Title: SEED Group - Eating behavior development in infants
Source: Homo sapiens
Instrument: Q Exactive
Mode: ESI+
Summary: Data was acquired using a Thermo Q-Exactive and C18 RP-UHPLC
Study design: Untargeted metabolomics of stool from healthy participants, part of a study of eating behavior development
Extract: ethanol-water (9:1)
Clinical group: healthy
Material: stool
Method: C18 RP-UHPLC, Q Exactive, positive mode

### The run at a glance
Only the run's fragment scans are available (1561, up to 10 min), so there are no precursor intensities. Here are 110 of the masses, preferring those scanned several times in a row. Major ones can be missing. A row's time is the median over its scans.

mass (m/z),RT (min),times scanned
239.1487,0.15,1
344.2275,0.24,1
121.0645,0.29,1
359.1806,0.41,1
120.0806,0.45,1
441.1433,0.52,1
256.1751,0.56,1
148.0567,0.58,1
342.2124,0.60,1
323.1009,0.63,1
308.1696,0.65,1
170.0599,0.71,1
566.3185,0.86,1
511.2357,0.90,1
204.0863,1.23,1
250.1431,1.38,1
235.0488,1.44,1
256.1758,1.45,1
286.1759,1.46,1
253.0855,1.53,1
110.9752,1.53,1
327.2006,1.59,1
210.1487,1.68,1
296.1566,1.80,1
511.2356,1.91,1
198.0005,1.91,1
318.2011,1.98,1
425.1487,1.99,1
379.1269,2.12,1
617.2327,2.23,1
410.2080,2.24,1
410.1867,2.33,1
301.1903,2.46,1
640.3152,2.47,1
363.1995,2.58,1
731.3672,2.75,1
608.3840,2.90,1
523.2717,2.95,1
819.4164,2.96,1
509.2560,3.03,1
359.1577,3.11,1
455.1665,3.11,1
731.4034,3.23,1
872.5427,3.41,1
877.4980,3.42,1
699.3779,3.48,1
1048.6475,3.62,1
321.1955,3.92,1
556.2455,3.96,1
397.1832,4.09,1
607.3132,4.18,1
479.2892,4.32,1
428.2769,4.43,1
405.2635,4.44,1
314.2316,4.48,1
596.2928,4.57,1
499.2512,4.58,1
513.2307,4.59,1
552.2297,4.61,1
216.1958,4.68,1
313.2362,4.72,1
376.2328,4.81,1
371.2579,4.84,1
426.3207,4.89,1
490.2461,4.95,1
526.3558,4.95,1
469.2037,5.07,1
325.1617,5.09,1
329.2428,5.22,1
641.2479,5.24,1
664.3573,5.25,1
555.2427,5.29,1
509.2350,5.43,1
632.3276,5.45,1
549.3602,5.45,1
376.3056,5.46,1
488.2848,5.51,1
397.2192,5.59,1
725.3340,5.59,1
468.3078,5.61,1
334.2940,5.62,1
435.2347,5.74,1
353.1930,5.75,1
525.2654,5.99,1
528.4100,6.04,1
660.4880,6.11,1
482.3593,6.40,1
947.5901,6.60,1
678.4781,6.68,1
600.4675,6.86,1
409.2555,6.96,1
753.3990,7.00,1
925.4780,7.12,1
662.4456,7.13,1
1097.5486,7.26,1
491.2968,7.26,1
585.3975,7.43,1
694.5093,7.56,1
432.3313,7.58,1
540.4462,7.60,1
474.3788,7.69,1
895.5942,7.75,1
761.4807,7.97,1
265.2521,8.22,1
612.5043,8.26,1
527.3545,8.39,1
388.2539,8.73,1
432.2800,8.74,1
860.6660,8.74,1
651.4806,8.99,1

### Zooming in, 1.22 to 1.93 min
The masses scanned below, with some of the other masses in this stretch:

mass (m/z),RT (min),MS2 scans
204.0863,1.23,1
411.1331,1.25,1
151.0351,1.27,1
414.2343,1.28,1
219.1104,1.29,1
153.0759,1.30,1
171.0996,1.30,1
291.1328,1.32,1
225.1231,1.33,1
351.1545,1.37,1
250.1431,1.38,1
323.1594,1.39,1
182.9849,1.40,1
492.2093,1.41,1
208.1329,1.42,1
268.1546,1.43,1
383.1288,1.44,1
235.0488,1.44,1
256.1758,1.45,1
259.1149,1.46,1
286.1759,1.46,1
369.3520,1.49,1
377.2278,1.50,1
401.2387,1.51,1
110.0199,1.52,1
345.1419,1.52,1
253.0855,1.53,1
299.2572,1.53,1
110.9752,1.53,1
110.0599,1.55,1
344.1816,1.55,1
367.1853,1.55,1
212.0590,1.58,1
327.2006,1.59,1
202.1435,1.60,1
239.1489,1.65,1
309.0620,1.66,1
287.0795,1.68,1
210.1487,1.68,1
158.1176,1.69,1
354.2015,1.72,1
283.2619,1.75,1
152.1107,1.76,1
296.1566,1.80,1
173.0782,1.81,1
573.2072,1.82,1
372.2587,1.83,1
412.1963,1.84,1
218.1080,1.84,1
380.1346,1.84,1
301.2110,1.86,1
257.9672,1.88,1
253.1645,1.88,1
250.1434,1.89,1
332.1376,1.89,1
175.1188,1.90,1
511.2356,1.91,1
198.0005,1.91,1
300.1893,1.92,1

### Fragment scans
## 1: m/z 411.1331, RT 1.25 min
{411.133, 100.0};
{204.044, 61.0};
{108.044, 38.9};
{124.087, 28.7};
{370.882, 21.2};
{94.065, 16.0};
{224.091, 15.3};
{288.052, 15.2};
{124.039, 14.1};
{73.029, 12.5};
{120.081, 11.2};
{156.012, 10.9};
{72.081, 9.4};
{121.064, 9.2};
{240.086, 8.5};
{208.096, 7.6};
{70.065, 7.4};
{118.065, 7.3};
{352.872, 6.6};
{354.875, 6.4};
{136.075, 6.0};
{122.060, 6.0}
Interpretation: C17H23N4O6S+; most likely C17H22N4O6S as [M+H]+. No structure assigned. (p = 0.90). Likely class: Benzene and substituted derivatives.
Structure candidates for C17H22N4O6S [M+H]+, most likely first:
Cc1cc(C)nc(NS(=O)(=O)c2ccc(NC3OCC(O)C(O)C3O)cc2)n1 (in silico) (0.20)
other (0.80)
Annotated peaks:
70.065 C4H8N+
72.081 C4H10N+
73.029 C3H5O2+
94.065 C6H8N+
108.044 C6H6NO+
118.065 C8H8N+
120.081 C8H10N+
121.064 C8H9O+
122.060 C7H8NO+
124.039 C6H6NO2+
124.087 C6H10N3+
136.075 C8H10NO+
156.012 C6H6NO2S+
208.096 C11H14NO3+
224.091 C11H14NO4+
240.086 C11H14NO5+
411.133 precursor

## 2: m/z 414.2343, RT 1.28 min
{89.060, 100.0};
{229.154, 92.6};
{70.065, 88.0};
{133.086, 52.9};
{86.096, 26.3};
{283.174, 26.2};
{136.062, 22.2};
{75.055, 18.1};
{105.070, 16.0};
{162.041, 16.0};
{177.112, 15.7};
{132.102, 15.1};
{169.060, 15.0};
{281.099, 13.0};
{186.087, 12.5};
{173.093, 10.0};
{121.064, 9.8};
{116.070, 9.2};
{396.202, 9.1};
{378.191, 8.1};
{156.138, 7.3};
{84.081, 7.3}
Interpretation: C18H32N5O6+; most likely C18H31N5O6 as [M+H]+. No structure assigned. (p = 0.95).
Annotated peaks:
70.065 C4H8N+
75.055 C2H7N2O+
84.081 C5H10N+
86.096 C5H12N+
89.060 C4H9O2+
105.070 C8H9+
116.070 C5H10NO2+
121.064 C8H9O+
132.102 C6H14NO2+
136.062 C5H6N5+
156.138 C9H18NO+
162.041 C6H4N5O+
169.060 C7H9N2O3+
173.093 C7H13N2O3+
177.112 C8H17O4+
186.087 C7H12N3O3+
229.154 C11H21N2O3+

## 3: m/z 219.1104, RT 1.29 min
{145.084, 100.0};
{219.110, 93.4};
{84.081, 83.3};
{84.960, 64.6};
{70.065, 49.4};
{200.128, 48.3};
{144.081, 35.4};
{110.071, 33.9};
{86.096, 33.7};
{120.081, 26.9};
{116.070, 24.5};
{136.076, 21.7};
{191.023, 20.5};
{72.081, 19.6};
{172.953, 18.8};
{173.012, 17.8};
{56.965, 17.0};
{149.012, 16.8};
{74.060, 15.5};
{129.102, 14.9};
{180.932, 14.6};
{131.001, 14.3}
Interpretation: C10H16N2NaO2+; most likely C10H16N2O2 as [M+Na]+. No structure assigned. This ion alone may not settle the call. (p = 0.80).
Annotated peaks:
70.065 C4H8N+
72.081 C4H10N+
74.060 C3H8NO+
84.081 C5H10N+
86.096 C5H12N+
116.070 C5H10NO2+
120.081 C8H10N+ loss of C2H6NNaO2
129.102 C6H13N2O+ loss of C4H3NaO
136.076 C8H10NO+ loss of C2H6NNaO
144.081 C10H10N+
219.110 precursor

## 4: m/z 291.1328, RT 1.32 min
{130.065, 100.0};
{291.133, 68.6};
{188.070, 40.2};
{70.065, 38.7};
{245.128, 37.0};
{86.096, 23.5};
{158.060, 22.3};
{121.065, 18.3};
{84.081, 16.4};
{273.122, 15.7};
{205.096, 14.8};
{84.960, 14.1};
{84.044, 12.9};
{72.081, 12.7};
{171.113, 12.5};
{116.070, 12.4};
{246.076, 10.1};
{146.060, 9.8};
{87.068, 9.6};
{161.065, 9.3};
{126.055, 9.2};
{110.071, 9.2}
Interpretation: C15H19N2O4+; most likely C15H18N2O4 as [M+H]+. No structure assigned. (p = 0.94).
Annotated peaks:
70.065 C4H8N+
72.081 C4H10N+
84.044 C4H6NO+
84.081 C5H10N+
86.096 C5H12N+
116.070 C5H10NO2+
121.065 C8H9O+
126.055 C6H8NO2+
130.065 C9H8N+
146.060 C9H8NO+
158.060 C10H8NO+
171.113 C8H15N2O2+
188.070 C11H10NO2+
205.096 C11H13N2O2+ loss of C4H6O2
245.128 C14H17N2O2+ loss of CH2O2
246.076 C13H12NO4+ loss of C2H7N
291.133 precursor

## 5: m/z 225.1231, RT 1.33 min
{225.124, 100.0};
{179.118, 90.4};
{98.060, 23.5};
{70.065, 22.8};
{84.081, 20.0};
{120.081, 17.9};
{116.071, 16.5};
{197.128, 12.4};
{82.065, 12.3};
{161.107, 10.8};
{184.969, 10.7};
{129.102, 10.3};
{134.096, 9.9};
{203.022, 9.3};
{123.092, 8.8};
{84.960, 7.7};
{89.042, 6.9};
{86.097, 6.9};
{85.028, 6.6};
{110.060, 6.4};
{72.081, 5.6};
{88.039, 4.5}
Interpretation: C11H17N2O3+; most likely C11H16N2O3 as [M+H]+. No structure assigned. (p = 0.82).
Annotated peaks:
70.065 C4H8N+
72.081 C4H10N+
82.065 C5H8N+
84.081 C5H10N+
85.028 C4H5O2+
86.097 C5H12N+
88.039 C3H6NO2+
98.060 C5H8NO+
110.060 C6H8NO+
116.071 C5H10NO2+
120.081 C8H10N+
123.092 C7H11N2+
129.102 C6H13N2O+ loss of C5H4O2
134.096 C9H12N+ loss of C2H5NO3
161.107 C10H13N2+ loss of CH2O2 + H2O
179.118 C10H15N2O+ loss of CH2O2
197.128 C10H17N2O2+ loss of CO
225.124 precursor

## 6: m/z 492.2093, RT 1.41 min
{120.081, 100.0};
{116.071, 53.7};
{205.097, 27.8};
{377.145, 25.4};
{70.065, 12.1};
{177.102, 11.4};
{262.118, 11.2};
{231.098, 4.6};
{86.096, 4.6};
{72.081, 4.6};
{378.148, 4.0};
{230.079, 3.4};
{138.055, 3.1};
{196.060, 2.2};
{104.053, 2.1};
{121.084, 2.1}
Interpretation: Best ion formula, uncertain: C22H30N5O8+. (p = 0.53).
Annotated peaks:
70.065 C4H8N+
72.081 C4H10N+
86.096 C5H12N+
116.071 C5H10NO2+
120.081 C8H10N+
177.102 C10H13N2O+
205.097 C11H13N2O2+
231.098 C9H15N2O5+
262.118 C13H16N3O3+
377.145 C17H21N4O6+

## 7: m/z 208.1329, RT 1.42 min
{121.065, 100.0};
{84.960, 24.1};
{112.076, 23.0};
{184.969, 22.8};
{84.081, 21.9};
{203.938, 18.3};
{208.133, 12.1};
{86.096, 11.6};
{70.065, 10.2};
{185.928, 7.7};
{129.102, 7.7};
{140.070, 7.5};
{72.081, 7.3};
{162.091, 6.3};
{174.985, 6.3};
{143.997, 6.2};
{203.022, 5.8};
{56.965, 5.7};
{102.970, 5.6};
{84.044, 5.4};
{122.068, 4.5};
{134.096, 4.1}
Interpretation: Ion formula C12H18NO2+; adduct and structure open. (p = 1.00).
Annotated peaks:
70.065 C4H8N+
72.081 C4H10N+
84.044 C4H6NO+
84.081 C5H10N+
86.096 C5H12N+
112.076 C6H10NO+ loss of C6H8O
121.065 C8H9O+ loss of C4H9NO
134.096 C9H12N+ loss of C3H6O2
140.070 C7H10NO2+ loss of C5H8
162.091 C10H12NO+ loss of C2H6O
208.133 precursor

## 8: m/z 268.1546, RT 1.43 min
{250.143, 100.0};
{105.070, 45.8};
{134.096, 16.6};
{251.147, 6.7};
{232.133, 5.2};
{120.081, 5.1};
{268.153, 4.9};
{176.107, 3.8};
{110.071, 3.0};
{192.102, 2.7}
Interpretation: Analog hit: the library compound | OCC(O)C(O)C(O)C(CO)NCCc1ccccc1 | [M+H]+ | delta -18.0106 | -H2O. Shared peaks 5, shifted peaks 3. That gives C14H22NO4+. Likely change: water lost: an anhydro form, or an in-source dehydration ion of the same compound. The formula is firmer than the structure.
Annotated peaks:
105.070 C8H9+
134.096 C9H12N+
176.107 C11H14NO+ loss of C3H8O3
232.133 C14H18NO2+ loss of 2 H2O
250.143 C14H20NO3+ loss of H2O
268.153 precursor

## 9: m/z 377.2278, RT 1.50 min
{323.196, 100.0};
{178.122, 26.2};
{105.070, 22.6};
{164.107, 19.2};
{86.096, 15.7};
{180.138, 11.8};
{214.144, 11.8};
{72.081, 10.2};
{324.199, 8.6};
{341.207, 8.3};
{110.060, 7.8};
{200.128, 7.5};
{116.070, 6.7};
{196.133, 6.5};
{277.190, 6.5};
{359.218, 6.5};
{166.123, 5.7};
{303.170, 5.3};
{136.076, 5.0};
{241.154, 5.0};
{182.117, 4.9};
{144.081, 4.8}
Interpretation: C17H33N2O7+; most likely C17H32N2O7 as [M+H]+. No structure assigned. (p = 0.90).
Annotated peaks:
72.081 C4H10N+
86.096 C5H12N+
105.070 C8H9+
110.060 C6H8NO+
116.070 C5H10NO2+
136.076 C8H10NO+
144.081 C10H10N+
164.107 C10H14NO+
166.123 C10H16NO+
178.122 C11H16NO+
180.138 C11H18NO+
182.117 C10H16NO2+
196.133 C11H18NO2+
200.128 C10H18NO3+
214.144 C11H20NO3+
241.154 C12H21N2O3+
277.190 C16H25N2O2+
323.196 C17H27N2O4+ loss of 3 H2O
341.207 C17H29N2O5+ loss of 2 H2O
359.218 C17H31N2O6+ loss of H2O

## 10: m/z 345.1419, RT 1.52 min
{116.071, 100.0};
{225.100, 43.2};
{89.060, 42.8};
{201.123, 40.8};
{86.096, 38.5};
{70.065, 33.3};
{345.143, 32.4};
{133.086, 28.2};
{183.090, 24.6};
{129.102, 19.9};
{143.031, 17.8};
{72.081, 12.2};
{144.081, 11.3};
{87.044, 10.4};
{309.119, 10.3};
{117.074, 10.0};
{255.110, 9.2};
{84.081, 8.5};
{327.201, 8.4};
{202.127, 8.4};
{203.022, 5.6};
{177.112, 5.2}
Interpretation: Best ion formula, uncertain: C16H22N2NaO5+. (p = 0.53).
Annotated peaks:
70.065 C4H8N+
72.081 C4H10N+
84.081 C5H10N+
86.096 C5H12N+
87.044 C4H7O2+
89.060 C4H9O2+
116.071 C5H10NO2+
129.102 C6H13N2O+
143.031 C4H8NaO4+
144.081 C10H10N+
177.112 C8H17O4+
183.090 C10H12N2Na+
201.123 C9H17N2O3+
225.100 C12H14N2NaO+
255.110 C13H16N2NaO2+ loss of C3H6O3
345.143 precursor

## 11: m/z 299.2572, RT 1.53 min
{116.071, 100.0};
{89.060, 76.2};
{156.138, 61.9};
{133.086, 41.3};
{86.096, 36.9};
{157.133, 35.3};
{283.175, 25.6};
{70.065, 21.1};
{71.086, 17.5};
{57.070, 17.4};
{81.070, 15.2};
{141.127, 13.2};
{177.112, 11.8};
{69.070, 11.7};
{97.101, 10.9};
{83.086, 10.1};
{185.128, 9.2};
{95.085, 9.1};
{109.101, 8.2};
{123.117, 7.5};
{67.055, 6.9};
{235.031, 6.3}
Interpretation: Low-mass fragments fit 141.127 C9H17O+, 123.117 C9H15+, 109.101 C8H13+, 97.101 C7H13+, 95.085 C7H11+, 89.060 C4H9O2+, 86.096 C5H12N+, 83.086 C6H11+, 81.070 C6H9+, 71.086 C5H11+, 70.065 C4H8N+, 69.070 C5H9+, 67.055 C5H7+, 57.070 C4H9+. Commonly read as 89.060 (polyethylene glycol unit), 86.096 (leucine or isoleucine immonium), 70.065 (proline immonium), though other structures fit.

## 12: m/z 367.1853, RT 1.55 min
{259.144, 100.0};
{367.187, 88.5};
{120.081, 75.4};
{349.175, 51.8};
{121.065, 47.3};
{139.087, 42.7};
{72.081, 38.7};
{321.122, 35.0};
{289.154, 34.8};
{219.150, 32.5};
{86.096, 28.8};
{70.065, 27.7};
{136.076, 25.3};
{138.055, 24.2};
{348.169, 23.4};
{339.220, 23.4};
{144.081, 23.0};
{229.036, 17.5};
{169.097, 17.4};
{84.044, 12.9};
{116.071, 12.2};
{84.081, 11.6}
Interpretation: C18H27N2O6+; most likely C18H26N2O6 as [M+H]+. No structure assigned. (p = 0.76).
Annotated peaks:
70.065 C4H8N+
72.081 C4H10N+
84.044 C4H6NO+
84.081 C5H10N+
86.096 C5H12N+
116.071 C5H10NO2+
120.081 C8H10N+
121.065 C8H9O+
136.076 C8H10NO+
138.055 C7H8NO2+
139.087 C7H11N2O+
144.081 C10H10N+
169.097 C8H13N2O2+
219.150 C13H19N2O+
259.144 C15H19N2O2+
289.154 C16H21N2O3+ loss of C2H6O3
348.169 C18H24N2O5+•
349.175 C18H25N2O5+ loss of H2O
367.187 precursor

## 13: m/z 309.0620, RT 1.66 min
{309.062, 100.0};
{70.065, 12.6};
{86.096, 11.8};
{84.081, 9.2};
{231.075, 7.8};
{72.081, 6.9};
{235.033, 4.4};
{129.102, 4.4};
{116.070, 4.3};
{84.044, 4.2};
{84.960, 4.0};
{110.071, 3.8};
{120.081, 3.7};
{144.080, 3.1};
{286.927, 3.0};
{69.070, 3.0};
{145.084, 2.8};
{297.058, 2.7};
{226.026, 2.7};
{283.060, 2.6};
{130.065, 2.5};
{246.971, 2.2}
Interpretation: Low-mass fragments fit 144.080 C10H10N+, 130.065 C9H8N+, 120.081 C8H10N+, 116.070 C5H10NO2+, 86.096 C5H12N+, 84.081 C5H10N+, 84.044 C4H6NO+, 72.081 C4H10N+, 70.065 C4H8N+, 69.070 C5H9+. Commonly read as 130.065 (indole methylene), 120.081 (phenylalanine immonium), 86.096 (leucine or isoleucine immonium), though other structures fit.

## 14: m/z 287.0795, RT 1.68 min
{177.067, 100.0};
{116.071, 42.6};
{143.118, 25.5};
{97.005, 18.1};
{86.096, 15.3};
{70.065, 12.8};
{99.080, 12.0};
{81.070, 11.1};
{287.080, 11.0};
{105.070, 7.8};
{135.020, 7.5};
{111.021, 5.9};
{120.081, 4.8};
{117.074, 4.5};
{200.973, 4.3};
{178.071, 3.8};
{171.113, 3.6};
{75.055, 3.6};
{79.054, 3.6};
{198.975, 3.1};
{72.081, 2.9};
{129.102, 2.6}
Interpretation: Low-mass fragments fit 143.118 C7H15N2O+, 116.071 C5H10NO2+, 105.070 C8H9+, 99.080 C6H11O+, 86.096 C5H12N+, 81.070 C6H9+, 70.065 C4H8N+. Commonly read as 86.096 (leucine or isoleucine immonium), though other structures fit.

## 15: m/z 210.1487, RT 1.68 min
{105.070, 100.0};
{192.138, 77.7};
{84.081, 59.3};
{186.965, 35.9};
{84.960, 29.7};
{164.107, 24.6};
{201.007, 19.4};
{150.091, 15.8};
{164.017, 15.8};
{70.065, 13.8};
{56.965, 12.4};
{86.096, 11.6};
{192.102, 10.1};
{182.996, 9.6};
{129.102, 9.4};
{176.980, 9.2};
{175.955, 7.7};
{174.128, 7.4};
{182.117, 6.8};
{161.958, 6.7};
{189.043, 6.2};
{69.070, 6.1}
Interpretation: C12H20NO2+; most likely C12H19NO2 as [M+H]+. No structure assigned. (p = 0.80).
Annotated peaks:
69.070 C5H9+
70.065 C4H8N+
84.081 C5H10N+
86.096 C5H12N+
105.070 C8H9+
150.091 C9H12NO+ loss of C3H8O
164.107 C10H14NO+ loss of C2H6O
174.128 C12H16N+ loss of 2 H2O
182.117 C10H16NO2+ loss of C2H4
192.138 C12H18NO+ loss of H2O

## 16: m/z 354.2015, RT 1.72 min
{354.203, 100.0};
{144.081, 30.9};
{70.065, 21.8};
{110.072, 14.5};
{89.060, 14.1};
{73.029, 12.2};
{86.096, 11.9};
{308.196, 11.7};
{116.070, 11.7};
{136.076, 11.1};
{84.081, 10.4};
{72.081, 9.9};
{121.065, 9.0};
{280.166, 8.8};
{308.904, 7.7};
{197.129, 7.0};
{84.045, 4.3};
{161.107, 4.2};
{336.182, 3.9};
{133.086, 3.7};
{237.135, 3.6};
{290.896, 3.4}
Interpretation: Best ion formula, uncertain: C17H28N3O5+. (p = 0.53).
Annotated peaks:
70.065 C4H8N+
72.081 C4H10N+
73.029 C3H5O2+
84.045 C4H6NO+
84.081 C5H10N+
86.096 C5H12N+
110.072 C5H8N3+
116.070 C5H10NO2+
121.065 C8H9O+
136.076 C8H10NO+
144.081 C10H10N+
161.107 C10H13N2+
197.129 C10H17N2O2+
237.135 C13H19NO3+•
280.166 C14H22N3O3+ loss of C3H6O2
308.196 C16H26N3O3+ loss of CH2O2
354.203 precursor

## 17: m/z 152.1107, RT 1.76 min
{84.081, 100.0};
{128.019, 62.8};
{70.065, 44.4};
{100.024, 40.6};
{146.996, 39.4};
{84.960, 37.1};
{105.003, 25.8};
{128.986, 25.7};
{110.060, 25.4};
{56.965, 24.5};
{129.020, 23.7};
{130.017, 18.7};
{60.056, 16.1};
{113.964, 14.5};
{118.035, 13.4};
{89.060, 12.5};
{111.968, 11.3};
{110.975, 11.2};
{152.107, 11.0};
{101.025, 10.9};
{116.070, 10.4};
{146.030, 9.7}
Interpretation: No annotation.

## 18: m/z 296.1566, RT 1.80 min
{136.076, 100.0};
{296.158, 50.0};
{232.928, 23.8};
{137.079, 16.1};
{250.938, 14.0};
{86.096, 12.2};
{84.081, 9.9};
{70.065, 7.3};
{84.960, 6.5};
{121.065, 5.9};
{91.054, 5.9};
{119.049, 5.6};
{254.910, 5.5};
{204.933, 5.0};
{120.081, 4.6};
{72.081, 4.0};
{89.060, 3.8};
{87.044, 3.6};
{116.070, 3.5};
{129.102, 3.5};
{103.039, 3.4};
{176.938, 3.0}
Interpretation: Low-mass fragments fit 91.054 C7H7+, 86.096 C5H12N+, 84.081 C5H10N+, 70.065 C4H8N+.

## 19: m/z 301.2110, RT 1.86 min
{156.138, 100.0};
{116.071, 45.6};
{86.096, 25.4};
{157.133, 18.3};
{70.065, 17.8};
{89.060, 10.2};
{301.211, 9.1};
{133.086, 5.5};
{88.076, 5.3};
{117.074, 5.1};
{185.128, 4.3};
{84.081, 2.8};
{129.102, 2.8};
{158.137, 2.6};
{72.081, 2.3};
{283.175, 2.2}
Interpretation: Low-mass fragments fit 156.138 C9H18NO+, 116.071 C5H10NO2+, 89.060 C4H9O2+, 88.076 C4H10NO+, 86.096 C5H12N+, 70.065 C4H8N+. Commonly read as 86.096 (leucine or isoleucine immonium), 70.065 (proline immonium), though other structures fit. Ranked ion formulas (unconfirmed): C15H29N2O4+ 0.20.

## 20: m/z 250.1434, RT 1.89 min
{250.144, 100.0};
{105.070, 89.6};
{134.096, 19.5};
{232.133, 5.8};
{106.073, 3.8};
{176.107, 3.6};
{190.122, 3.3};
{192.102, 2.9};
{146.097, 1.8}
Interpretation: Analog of 1-Phenethyl-4-piperidone (O=C1CCN(CCc2ccccc2)CC1); mass difference +46.0055, +CH2O2. (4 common, 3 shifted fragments) Formula C14H19NO3, [M+H]+. The link is tentative.
Annotated peaks:
105.070 C8H9+
134.096 C9H12N+
146.097 C10H12N+
192.102 C11H14NO2+ loss of C3H6O
232.133 C14H18NO2+ loss of H2O
250.144 precursor

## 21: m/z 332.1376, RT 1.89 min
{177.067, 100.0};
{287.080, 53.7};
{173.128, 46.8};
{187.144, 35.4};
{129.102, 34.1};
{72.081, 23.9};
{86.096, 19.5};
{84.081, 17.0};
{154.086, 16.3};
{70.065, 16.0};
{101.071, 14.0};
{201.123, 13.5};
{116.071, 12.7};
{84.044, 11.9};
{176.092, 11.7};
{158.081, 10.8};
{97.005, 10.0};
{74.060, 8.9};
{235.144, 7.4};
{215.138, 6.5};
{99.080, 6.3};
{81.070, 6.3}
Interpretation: Mass differences fit C2H7N to 287.080. Low-mass fragments fit 173.128 C8H17N2O2+, 158.081 C7H12NO3+, 154.086 C8H12NO2+, 129.102 C6H13N2O+, 116.071 C5H10NO2+, 101.071 C4H9N2O+, 99.080 C6H11O+, 86.096 C5H12N+, 84.081 C5H10N+, 84.044 C4H6NO+, 81.070 C6H9+, 74.060 C3H8NO+, 72.081 C4H10N+, 70.065 C4H8N+. Commonly read as 86.096 (leucine or isoleucine immonium), 84.081 (lysine or pipecolate immonium), 70.065 (proline immonium), though other structures fit.

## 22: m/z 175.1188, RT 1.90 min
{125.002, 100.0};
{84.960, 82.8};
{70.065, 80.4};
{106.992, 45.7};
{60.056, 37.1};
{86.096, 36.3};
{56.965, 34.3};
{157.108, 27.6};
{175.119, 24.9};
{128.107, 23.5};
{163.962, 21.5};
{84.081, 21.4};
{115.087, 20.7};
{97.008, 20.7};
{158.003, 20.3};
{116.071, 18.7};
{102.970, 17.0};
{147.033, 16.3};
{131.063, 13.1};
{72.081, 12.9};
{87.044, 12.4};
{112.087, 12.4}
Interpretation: Best ion formula, uncertain: C6H15N4O2+.

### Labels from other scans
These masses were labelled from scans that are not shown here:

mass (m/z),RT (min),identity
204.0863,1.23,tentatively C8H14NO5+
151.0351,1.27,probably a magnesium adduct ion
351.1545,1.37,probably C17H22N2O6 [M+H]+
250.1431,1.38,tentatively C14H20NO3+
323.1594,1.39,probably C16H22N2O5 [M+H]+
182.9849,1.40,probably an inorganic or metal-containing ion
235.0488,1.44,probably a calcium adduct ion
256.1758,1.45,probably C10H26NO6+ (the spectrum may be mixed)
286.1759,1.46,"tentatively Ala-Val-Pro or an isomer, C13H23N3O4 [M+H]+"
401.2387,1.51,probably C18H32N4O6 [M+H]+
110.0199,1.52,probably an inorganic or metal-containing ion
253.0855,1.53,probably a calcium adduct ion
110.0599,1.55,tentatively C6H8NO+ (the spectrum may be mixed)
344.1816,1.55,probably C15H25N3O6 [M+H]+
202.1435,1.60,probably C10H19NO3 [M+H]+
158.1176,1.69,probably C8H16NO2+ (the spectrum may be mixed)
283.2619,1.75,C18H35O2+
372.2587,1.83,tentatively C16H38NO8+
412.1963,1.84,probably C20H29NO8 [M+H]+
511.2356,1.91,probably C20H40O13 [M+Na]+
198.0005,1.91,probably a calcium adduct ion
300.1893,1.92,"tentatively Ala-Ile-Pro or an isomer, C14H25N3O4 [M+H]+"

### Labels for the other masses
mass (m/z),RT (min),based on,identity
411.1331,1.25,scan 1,probably C17H22N4O6S [M+H]+
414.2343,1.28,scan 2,probably C18H31N5O6 [M+H]+
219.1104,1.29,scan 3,probably C10H16N2O2 [M+Na]+
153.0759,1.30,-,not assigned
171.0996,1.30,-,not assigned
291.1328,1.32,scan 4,probably C15H18N2O4 [M+H]+
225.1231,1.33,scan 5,probably C11H16N2O3 [M+H]+
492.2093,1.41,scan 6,tentatively C22H30N5O8+
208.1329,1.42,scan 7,C12H18NO2+
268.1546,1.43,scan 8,C14H22NO4+
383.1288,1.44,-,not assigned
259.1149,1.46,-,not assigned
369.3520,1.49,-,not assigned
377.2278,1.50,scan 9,probably C17H32N2O7 [M+H]+
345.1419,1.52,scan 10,tentatively C16H22N2NaO5+
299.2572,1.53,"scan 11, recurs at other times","not assigned (perhaps background, or a peak's tail)"
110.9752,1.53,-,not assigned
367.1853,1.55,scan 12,probably C18H26N2O6 [M+H]+
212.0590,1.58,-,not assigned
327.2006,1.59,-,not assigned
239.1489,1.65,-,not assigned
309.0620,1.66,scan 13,not assigned
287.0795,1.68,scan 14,not assigned
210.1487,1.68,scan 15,probably C12H19NO2 [M+H]+
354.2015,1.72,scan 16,tentatively C17H28N3O5+
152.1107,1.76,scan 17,not assigned
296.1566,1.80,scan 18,not assigned
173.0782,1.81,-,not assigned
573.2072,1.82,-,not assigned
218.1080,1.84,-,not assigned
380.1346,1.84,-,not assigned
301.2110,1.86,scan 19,not assigned
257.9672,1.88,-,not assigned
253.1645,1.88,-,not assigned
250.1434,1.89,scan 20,probably C14H19NO3 [M+H]+
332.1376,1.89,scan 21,not assigned
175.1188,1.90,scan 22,tentatively C6H15N4O2+